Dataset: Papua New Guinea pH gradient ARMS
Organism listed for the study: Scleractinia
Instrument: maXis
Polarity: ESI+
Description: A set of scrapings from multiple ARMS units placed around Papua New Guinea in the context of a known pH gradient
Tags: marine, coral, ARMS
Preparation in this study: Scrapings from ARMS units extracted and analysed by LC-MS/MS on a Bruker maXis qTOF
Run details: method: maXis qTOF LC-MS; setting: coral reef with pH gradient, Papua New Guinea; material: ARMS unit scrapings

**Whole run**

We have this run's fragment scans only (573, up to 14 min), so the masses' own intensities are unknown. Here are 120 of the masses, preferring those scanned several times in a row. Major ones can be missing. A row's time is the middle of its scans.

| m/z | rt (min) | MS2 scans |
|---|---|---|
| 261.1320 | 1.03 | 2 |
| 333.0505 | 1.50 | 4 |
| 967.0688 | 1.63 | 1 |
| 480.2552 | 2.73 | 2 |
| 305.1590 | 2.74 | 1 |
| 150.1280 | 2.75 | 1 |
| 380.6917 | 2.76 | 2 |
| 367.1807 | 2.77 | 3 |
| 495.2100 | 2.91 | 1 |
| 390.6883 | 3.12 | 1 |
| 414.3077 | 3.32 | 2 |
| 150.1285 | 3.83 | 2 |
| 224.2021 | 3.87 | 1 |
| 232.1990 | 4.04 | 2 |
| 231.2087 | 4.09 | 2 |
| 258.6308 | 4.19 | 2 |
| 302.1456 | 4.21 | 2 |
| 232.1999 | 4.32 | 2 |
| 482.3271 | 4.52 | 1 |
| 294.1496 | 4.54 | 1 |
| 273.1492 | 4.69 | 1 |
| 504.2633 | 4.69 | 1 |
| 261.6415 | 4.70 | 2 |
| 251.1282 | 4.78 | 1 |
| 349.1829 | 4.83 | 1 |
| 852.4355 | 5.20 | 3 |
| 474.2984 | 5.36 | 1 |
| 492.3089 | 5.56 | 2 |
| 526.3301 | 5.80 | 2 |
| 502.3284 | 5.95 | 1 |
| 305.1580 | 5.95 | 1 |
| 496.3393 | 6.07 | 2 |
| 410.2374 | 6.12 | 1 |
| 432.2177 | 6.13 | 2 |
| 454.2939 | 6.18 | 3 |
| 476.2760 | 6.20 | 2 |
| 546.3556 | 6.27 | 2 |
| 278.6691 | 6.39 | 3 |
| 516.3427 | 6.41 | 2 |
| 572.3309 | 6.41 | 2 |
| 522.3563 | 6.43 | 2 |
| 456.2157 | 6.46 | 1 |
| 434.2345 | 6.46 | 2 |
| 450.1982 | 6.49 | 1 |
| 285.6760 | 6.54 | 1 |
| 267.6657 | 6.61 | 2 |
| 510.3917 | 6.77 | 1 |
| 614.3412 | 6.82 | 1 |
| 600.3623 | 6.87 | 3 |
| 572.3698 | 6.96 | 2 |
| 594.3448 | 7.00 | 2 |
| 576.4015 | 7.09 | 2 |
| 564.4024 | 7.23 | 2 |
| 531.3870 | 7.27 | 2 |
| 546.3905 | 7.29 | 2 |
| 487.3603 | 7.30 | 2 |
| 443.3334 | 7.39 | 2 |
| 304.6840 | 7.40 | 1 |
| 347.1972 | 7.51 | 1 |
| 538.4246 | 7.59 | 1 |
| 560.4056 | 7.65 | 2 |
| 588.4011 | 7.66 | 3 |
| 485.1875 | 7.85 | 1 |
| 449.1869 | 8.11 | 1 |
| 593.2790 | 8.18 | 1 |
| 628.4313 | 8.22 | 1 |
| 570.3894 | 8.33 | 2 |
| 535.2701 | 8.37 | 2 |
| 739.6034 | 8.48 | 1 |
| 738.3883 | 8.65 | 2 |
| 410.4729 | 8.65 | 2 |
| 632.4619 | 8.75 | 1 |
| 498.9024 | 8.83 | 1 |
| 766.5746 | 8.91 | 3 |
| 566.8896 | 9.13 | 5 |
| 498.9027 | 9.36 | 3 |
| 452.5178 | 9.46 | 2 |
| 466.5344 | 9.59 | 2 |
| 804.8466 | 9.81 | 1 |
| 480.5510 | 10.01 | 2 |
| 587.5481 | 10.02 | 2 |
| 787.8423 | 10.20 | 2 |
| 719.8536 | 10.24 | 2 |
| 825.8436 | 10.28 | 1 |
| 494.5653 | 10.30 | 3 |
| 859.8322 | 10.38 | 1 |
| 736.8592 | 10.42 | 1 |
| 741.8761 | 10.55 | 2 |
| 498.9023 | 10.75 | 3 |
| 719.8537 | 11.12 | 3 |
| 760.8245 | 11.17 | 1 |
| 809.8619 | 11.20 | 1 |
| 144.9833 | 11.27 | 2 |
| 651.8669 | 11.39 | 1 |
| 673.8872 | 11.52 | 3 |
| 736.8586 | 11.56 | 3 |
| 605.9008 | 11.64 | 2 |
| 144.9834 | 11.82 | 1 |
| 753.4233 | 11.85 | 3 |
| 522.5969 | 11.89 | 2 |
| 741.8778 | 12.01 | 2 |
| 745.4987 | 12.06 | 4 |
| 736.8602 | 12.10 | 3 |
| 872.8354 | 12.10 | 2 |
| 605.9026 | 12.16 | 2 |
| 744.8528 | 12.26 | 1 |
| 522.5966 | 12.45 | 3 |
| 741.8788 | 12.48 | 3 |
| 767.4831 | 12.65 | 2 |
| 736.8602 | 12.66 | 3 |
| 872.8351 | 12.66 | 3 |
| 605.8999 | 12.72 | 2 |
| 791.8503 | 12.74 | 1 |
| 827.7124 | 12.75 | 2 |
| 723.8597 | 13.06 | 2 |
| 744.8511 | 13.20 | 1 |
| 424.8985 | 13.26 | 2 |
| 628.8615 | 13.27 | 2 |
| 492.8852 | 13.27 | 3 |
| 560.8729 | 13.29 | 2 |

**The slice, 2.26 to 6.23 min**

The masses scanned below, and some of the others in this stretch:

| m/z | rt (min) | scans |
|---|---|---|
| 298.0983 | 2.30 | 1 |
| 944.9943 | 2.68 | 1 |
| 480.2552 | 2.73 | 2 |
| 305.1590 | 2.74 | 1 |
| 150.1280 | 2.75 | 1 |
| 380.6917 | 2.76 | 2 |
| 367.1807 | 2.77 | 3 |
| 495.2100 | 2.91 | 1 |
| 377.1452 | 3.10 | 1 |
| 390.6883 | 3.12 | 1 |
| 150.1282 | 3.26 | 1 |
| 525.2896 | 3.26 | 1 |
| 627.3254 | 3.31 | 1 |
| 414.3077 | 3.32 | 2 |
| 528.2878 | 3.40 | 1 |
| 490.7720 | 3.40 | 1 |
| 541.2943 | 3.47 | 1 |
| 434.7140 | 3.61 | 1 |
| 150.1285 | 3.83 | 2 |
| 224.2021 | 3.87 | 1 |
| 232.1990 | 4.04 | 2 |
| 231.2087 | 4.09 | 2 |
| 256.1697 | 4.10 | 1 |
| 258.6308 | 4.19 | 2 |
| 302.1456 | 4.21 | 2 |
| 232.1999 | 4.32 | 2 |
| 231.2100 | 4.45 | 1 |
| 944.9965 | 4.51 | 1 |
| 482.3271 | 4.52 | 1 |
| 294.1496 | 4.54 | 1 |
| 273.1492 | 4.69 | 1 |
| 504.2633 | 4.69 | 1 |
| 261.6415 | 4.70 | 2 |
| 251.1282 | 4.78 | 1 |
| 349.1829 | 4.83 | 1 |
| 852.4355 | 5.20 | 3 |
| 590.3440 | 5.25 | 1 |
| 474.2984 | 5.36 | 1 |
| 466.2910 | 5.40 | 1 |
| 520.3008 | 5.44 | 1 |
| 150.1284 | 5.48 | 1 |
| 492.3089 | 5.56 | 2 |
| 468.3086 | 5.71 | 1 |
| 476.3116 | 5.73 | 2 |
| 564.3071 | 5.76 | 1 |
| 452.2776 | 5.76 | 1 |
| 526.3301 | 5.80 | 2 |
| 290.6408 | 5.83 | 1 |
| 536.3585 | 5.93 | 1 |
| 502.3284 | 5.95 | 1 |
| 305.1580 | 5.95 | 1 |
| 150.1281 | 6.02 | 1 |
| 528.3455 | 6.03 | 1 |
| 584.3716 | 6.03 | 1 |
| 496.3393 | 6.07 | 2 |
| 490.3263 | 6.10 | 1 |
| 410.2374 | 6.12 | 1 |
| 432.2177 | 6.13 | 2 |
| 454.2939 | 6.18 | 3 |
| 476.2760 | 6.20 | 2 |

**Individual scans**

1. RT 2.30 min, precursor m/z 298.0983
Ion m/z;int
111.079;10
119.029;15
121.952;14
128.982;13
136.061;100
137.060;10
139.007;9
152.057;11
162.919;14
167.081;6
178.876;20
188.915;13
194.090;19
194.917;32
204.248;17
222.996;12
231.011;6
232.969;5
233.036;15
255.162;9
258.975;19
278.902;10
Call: Tentative composition C11H16N5O3S+. A better scan would help confirm this. Much of the strong signal is not assigned to this ion.

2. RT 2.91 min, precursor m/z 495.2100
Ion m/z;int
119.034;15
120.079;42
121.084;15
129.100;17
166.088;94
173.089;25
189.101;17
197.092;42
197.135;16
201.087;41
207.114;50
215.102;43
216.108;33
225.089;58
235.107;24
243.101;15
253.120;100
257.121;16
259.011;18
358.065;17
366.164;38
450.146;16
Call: Ion C22H31N4O9+, likely [M+H]+ of C22H30N4O9; structure open. A better scan would help confirm this. Confidence 0.89.
Ranked candidates for C22H30N4O9 [M+H]+: NC(CCC(=O)O)C(=O)N1CC(O)CC1C(=O)NC(CO)C(=O)NC(Cc1ccccc1)C(=O)O (in silico): 0.10; none of these: 0.90
Peak formulas, by exact mass: 450.146 C20H24N3O9+ (C2H7N lost); 366.164 C17H24N3O6+ (C5H7NO3 lost); 243.101 C15H15O3+; 235.107 C12H15N2O3+; 225.089 C15H13O2+; 215.102 C9H15N2O4+; 207.114 C11H15N2O2+; 201.087 C8H13N2O4+; 197.092 C9H13N2O3+; 189.101 C11H13N2O+; 129.100 C6H13N2O+; 120.079 C8H10N+

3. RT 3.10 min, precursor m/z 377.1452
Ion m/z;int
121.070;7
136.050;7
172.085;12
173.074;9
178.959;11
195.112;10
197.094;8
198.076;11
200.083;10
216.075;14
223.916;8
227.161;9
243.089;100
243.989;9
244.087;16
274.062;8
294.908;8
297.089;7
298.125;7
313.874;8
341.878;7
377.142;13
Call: [M+H]+ of C17H20N4O6; best candidate, uncertain: Riboflavin, Cc1cc2nc3c(=O)[nH]c(=O)nc-3n(CC(O)C(O)C(O)CO)c2cc1C. Confidence 0.65. Class: Pteridines and derivatives.
Ranked candidates for C17H20N4O6 [M+H]+: Riboflavin, Cc1cc2nc3c(=O)[nH]c(=O)nc-3n(CC(O)C(O)C(O)CO)c2cc1C: 0.65; Cc1cc2nc(-c3nnco3)c(=O)n(CC(O)C(O)C(O)CO)c2cc1C: 0.09; Cc1cc2nc3[nH]c(=O)n(CC(O)C(O)C(O)CO)c(=O)c3nc2cc1C: 0.06; Cc1cccc2c1nc1c(=O)n(C)c(=O)nc-1n2CC(O)C(O)C(O)CO: 0.03; none of these: 0.17
Peak formulas, by exact mass: 377.142 C17H21N4O6+ precursor; 297.089 C16H13N2O4+; 244.087 C16H10N3+; 243.089 C12H11N4O2+ (C5H10O4 lost); 216.075 C11H10N3O2+ (C6H11NO4 lost); 198.076 C9H12NO4+ (C8H9N3O2 lost); 197.094 C14H13O+ (C3H8N4O5 lost); 195.112 C10H15N2O2+ (C7H6N2O4 lost); 172.085 C10H10N3+; 136.050 C6H6N3O+

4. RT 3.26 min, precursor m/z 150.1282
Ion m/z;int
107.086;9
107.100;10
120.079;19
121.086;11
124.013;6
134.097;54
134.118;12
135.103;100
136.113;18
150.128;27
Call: The ion is C10H16N+. Confidence 1.00. Class: Pyridines and derivatives.
Peak formulas, by exact mass: 150.128 C10H16N+ precursor; 136.113 C9H14N+ (CH2 lost); 134.097 C9H12N+ (CH4 lost); 120.079 C8H10N+ (C2H6 lost); 107.086 C8H11+ (C2H5N lost)

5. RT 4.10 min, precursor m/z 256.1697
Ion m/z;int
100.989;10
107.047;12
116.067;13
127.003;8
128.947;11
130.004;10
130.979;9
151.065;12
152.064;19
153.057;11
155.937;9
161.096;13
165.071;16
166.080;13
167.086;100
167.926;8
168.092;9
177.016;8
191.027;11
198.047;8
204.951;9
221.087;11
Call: The ion is C17H22NO+. Much of the strong signal is not assigned to this ion.

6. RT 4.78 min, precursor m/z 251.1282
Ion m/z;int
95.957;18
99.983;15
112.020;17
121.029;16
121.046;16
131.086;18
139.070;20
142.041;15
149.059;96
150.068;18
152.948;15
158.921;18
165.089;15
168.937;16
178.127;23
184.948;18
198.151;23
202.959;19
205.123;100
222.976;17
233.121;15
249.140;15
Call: The ion is C14H19O4+. Much of the strong signal is not assigned to this ion.

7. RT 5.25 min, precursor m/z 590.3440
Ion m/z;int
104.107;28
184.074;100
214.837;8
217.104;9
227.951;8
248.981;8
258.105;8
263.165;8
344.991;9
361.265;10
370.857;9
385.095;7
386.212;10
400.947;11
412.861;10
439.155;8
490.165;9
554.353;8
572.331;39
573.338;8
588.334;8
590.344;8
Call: Tentative composition C29H53NO9P+. Confidence 0.60.
Peak formulas, by exact mass: 590.344 C29H53NO9P+ precursor; 572.331 C29H51NO8P+ (H2O lost); 263.165 C16H23O3+; 248.981 C7H6O8P+; 227.951 C3H3NO9P+; 104.107 C5H14NO+

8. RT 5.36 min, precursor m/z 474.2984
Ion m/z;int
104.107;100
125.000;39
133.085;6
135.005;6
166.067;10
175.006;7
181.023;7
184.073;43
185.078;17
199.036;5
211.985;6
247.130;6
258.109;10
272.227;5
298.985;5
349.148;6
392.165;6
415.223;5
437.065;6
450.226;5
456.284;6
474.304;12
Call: Tentative composition C24H45NO6P+. Confidence 0.58. Class: Glycerophospholipids.
Peak formulas, by exact mass: 456.284 C24H43NO5P+ (H2O lost); 415.223 C21H36O6P+ (C3H9N lost); 247.130 C15H19O3+; 125.000 C2H6O4P+; 104.107 C5H14NO+

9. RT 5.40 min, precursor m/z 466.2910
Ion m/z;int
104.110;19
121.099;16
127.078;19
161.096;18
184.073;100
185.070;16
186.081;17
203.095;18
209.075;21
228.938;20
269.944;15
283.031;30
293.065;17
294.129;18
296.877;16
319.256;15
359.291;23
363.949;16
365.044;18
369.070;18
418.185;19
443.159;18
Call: Tentative composition C22H45NO7P+. A better scan would help confirm this. Much of the strong signal is not assigned to this ion.

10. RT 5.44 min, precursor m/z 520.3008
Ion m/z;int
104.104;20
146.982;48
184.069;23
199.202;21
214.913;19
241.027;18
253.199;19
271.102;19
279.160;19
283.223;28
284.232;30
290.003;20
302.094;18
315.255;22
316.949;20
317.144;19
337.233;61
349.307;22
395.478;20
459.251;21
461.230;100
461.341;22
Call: Tentative composition C23H48NNaO8P+. Another ion of the same compound would help confirm this.

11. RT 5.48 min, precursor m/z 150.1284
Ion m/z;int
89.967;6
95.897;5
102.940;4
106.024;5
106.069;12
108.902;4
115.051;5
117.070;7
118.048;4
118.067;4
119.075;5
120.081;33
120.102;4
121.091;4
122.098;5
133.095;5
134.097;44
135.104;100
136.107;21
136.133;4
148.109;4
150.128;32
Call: Tentative composition C10H16N+. A better scan would help confirm this. Confidence 0.78.
Peak formulas, by exact mass: 150.128 C10H16N+ precursor; 134.097 C9H12N+ (CH4 lost); 122.098 C8H12N+ (C2H4 lost); 120.081 C8H10N+ (C2H6 lost)

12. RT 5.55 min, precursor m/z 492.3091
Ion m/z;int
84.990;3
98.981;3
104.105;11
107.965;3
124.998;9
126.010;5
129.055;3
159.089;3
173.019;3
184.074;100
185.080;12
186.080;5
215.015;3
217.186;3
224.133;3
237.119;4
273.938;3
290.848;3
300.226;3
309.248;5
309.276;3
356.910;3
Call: A weak lead: LPC 16:2, C24H46NO7P, [M+H]+. Confidence 0.58.
Peak formulas, by exact mass: 124.998 C2H6O4P+; 104.105 C5H14NO+

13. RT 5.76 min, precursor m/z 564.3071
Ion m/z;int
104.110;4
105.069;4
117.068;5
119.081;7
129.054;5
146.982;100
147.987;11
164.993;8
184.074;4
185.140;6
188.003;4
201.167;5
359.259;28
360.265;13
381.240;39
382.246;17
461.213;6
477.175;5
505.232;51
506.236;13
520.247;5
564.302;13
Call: Likely the lipid LPC 20:5 (C28H48NO7P, [M+Na]+). Confidence 0.80.
Peak formulas, by exact mass: 564.302 C28H48NNaO7P+ precursor; 520.247 C25H40NNaO7P+ (C3H8 lost); 505.232 C25H39NaO7P+ (C3H9N lost); 129.054 C6H9O3+

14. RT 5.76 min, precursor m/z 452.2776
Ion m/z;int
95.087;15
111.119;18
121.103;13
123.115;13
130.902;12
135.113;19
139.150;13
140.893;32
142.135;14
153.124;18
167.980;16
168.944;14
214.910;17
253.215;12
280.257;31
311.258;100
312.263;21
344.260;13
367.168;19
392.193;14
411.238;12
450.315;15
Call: A weak lead: LPE 16:1, C21H42NO7P, [M+H]+.

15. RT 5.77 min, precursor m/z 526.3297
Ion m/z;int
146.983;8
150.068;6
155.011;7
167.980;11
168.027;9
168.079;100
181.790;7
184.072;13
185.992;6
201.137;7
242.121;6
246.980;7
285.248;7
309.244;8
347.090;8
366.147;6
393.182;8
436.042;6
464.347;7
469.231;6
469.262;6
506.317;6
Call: Tentative composition C28H49NO6P+. Confidence 0.58.
Peak formulas, by exact mass: 184.072 C5H15NO4P+; 146.983 C4H4O4P+

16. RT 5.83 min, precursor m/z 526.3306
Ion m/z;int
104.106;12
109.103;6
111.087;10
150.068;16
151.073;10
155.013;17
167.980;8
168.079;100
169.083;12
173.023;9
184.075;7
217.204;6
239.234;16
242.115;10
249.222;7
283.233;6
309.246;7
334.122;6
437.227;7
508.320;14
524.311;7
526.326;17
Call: The ion is C28H49NO6P+. Confidence 0.93.
Peak formulas, by exact mass: 526.326 C28H49NO6P+ precursor; 508.320 C28H47NO5P+ (H2O lost); 249.222 C17H29O+; 239.234 C16H31O+; 184.075 C12H10NO+; 104.106 C5H14NO+

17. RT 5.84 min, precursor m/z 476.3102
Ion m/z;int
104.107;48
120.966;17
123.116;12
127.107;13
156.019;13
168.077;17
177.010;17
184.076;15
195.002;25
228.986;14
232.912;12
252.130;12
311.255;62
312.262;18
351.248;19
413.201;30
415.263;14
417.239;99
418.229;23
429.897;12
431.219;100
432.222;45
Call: Tentative composition C22H48NNaO6P+. A better scan would help confirm this.

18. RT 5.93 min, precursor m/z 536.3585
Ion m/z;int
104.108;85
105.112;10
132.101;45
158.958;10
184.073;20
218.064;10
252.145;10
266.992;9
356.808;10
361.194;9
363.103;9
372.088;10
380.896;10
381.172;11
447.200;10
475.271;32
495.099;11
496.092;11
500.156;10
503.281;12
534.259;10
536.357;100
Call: Tentative composition C30H50NO7+. A better scan would help confirm this.

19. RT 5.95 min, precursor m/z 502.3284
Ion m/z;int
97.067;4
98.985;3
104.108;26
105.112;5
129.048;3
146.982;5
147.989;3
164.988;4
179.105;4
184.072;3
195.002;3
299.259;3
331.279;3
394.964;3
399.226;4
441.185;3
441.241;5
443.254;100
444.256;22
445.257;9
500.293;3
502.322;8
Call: A weak lead: LPC O-16:1, C24H50NO6P, [M+Na]+. A better scan would help confirm this. Confidence 0.62.
Peak formulas, by exact mass: 502.322 C24H50NNaO6P+ precursor; 443.254 C21H41NaO6P+ (C3H9N lost); 104.108 C5H14NO+

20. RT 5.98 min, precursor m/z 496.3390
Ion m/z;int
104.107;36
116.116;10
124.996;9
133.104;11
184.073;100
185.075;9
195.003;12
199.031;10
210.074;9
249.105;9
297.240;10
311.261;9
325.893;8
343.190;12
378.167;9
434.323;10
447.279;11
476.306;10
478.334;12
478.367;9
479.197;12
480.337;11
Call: The ion is C24H51NO7P+. Confidence 0.98. Class: Glycerophospholipids.
Peak formulas, by exact mass: 343.190 C14H32O7P+ (C10H19N lost); 297.240 C18H33O3+; 210.074 C10H12NO4+; 195.003 C5H8O6P+; 104.107 C5H14NO+

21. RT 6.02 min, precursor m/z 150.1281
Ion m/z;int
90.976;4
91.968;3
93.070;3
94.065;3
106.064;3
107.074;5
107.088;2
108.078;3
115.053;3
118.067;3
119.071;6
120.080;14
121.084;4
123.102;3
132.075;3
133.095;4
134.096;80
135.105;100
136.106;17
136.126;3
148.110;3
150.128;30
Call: The ion is C10H16N+. Confidence 1.00. Class: Pyridines and derivatives.
Peak formulas, by exact mass: 150.128 C10H16N+ precursor; 134.096 C9H12N+ (CH4 lost); 120.080 C8H10N+ (C2H6 lost)

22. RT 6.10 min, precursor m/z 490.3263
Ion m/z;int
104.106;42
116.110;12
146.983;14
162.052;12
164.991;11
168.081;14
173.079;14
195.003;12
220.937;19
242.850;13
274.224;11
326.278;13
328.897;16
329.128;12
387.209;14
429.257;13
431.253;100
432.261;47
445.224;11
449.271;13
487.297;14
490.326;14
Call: A weak lead: LPC O-15:0, C23H50NO6P, [M+Na]+. Confidence 0.60.
Peak formulas, by exact mass: 490.326 C23H50NNaO6P+ precursor; 431.253 C20H41NaO6P+ (C3H9N lost); 164.991 C2H7NaO5P+; 146.983 C4H4O4P+; 104.106 C5H14NO+

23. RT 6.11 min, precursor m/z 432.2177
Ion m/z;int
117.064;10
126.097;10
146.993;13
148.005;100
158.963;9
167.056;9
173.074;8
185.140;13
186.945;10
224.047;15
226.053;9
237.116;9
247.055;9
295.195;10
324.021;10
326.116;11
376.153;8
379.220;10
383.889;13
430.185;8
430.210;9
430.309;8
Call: Likely the lipid FA 20:5 amide of taurine (C22H35NO4S, [M+Na]+). Another ion of the same compound would help confirm this. Confidence 0.76.
Peak formulas, by exact mass: 376.153 C18H27NNaO4S+ (C4H8 lost); 295.195 C14H31O4S+ (C8H4NNa lost); 237.116 C10H21O4S+ (C12H14NNa lost); 226.053 C10H12NO3S+

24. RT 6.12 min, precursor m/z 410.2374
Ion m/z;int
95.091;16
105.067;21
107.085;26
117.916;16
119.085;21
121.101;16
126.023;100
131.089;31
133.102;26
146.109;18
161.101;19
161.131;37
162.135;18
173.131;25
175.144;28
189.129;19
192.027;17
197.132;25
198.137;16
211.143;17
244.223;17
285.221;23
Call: Comes out with scan 23, and the two masses fit one molecule, C22H35NO4S, as [M+Na]+ there and [M+H]+ here. Likely the lipid FA 20:5 amide of taurine (C22H35NO4S, [M+H]+). Confidence 0.82.
Peak formulas, by exact mass: 197.132 C15H17+; 192.027 C9H6NO4+; 173.131 C13H17+; 161.131 C12H17+; 161.101 C8H17OS+; 133.102 C10H13+; 131.089 C7H15S+; 126.023 C2H8NO3S+; 121.101 C9H13+; 119.085 C9H11+; 107.085 C8H11+

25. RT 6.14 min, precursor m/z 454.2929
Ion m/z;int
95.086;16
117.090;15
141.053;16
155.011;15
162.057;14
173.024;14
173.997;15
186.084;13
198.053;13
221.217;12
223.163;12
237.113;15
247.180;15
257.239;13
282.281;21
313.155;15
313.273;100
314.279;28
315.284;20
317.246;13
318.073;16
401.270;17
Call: Tentative composition C21H45NO7P+. Confidence 0.60. Class: Glycerophospholipids.
Peak formulas, by exact mass: 313.273 C19H37O3+ (C2H8NO4P lost); 282.281 C18H36NO+ (C3H9O6P lost); 237.113 C13H17O4+; 141.053 C7H9O3+; 117.090 C6H13O2+; 95.086 C7H11+

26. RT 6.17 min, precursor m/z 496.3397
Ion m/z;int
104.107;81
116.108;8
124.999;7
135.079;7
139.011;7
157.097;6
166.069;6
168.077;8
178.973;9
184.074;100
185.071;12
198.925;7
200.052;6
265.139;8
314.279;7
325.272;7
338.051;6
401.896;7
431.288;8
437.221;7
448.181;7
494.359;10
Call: The ion is C24H51NO7P+. Confidence 1.00. Class: Glycerophospholipids.
Peak formulas, by exact mass: 431.288 C23H44O5P+; 325.272 C20H37O3+; 178.973 C4H4O6P+; 168.077 C5H15NO3P+; 135.079 C9H11O+; 124.999 C2H6O4P+; 116.108 C6H14NO+; 104.107 C5H14NO+

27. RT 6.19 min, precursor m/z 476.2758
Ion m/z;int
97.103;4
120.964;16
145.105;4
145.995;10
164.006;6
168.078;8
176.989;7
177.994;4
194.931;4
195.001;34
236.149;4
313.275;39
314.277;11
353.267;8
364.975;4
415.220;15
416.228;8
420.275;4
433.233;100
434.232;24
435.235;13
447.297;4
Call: A weak lead: LPE 16:0, C21H44NO7P, [M+Na]+. Confidence 0.58.
Peak formulas, by exact mass: 433.233 C19H39NaO7P+ (C2H5N lost); 415.220 C19H37NaO6P+ (C2H7NO lost); 353.267 C19H38NaO4+ (C2H6NO3P lost); 313.275 C19H37O3+ (C2H7NNaO4P lost); 195.001 C3H9NaO6P+; 164.006 C2H8NNaO4P+; 97.103 C7H13+

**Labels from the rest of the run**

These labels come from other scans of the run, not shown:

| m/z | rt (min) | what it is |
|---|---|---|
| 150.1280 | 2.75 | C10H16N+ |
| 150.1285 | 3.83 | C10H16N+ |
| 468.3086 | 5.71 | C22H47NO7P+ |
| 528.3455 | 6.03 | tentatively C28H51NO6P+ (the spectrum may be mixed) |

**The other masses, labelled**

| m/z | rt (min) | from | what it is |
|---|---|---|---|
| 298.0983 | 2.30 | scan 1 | tentatively C11H16N5O3S+ (the spectrum may be mixed) |
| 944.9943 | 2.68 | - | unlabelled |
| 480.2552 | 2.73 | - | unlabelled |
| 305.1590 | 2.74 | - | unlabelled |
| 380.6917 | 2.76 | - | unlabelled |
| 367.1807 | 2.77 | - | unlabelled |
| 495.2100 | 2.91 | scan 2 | probably C22H30N4O9 [M+H]+ |
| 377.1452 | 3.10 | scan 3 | tentatively Riboflavin, C17H20N4O6 [M+H]+ |
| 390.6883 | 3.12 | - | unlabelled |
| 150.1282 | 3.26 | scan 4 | C10H16N+ |
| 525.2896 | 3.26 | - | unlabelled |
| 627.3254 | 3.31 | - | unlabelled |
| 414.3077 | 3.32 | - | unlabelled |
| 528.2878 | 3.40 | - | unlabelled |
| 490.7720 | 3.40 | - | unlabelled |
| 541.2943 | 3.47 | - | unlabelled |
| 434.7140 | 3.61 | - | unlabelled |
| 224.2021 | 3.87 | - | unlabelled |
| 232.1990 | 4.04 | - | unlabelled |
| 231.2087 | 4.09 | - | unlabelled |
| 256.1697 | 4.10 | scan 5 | probably C17H22NO+ (the spectrum may be mixed) |
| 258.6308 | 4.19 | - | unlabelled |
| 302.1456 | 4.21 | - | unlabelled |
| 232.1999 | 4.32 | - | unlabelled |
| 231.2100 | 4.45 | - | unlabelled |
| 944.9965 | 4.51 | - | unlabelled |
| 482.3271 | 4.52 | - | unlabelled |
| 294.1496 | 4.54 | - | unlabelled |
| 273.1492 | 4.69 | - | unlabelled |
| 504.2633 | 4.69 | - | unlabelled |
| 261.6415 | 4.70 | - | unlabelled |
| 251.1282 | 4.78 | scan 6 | probably C14H19O4+ (the spectrum may be mixed) |
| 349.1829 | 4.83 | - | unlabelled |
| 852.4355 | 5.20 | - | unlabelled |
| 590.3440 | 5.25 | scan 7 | tentatively C29H53NO9P+ |
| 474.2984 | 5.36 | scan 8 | tentatively C24H45NO6P+ |
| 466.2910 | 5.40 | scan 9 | tentatively C22H45NO7P+ (the spectrum may be mixed) |
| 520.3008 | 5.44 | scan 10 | tentatively C23H48NNaO8P+ |
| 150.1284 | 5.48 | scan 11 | tentatively C10H16N+ |
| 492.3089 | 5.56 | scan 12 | tentatively LPC 16:2, C24H46NO7P [M+H]+ |
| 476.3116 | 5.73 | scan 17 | tentatively C22H48NNaO6P+ |
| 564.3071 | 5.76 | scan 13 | likely LPC 20:5, C28H48NO7P [M+Na]+ |
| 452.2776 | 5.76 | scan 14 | tentatively LPE 16:1, C21H42NO7P [M+H]+ |
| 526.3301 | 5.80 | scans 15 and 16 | tentatively C28H49NO6P+ |
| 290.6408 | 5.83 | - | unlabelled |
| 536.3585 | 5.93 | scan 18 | tentatively C30H50NO7+ |
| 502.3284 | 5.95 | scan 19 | tentatively LPC O-16:1, C24H50NO6P [M+Na]+ |
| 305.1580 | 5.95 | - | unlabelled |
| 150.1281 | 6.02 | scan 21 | C10H16N+ |
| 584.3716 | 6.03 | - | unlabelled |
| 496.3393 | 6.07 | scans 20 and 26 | C24H51NO7P+ |
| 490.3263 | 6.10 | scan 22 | tentatively LPC O-15:0, C23H50NO6P [M+Na]+ |
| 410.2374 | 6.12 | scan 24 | likely FA 20:5 amide of taurine, C22H35NO4S [M+H]+ |
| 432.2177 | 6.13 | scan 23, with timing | probably [M+Na]+ of the molecule that gives 410.2374 (likely FA 20:5 amide of taurine) |
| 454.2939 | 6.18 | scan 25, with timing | probably [M+H]+ of the molecule that gives 476.2760 (tentatively LPE 16:0) |
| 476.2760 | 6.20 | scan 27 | tentatively LPE 16:0, C21H44NO7P [M+Na]+ |

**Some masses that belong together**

- At 6.12 min, 2 masses probably come from one molecule, likely FA 20:5 amide of taurine (C22H35NO4S): 410.2374 [M+H]+ and 432.2177 [M+Na]+.
- At 6.20 min, 2 masses probably come from one molecule, tentatively LPE 16:0 (C21H44NO7P): 476.2760 [M+Na]+ and 454.2939 [M+H]+.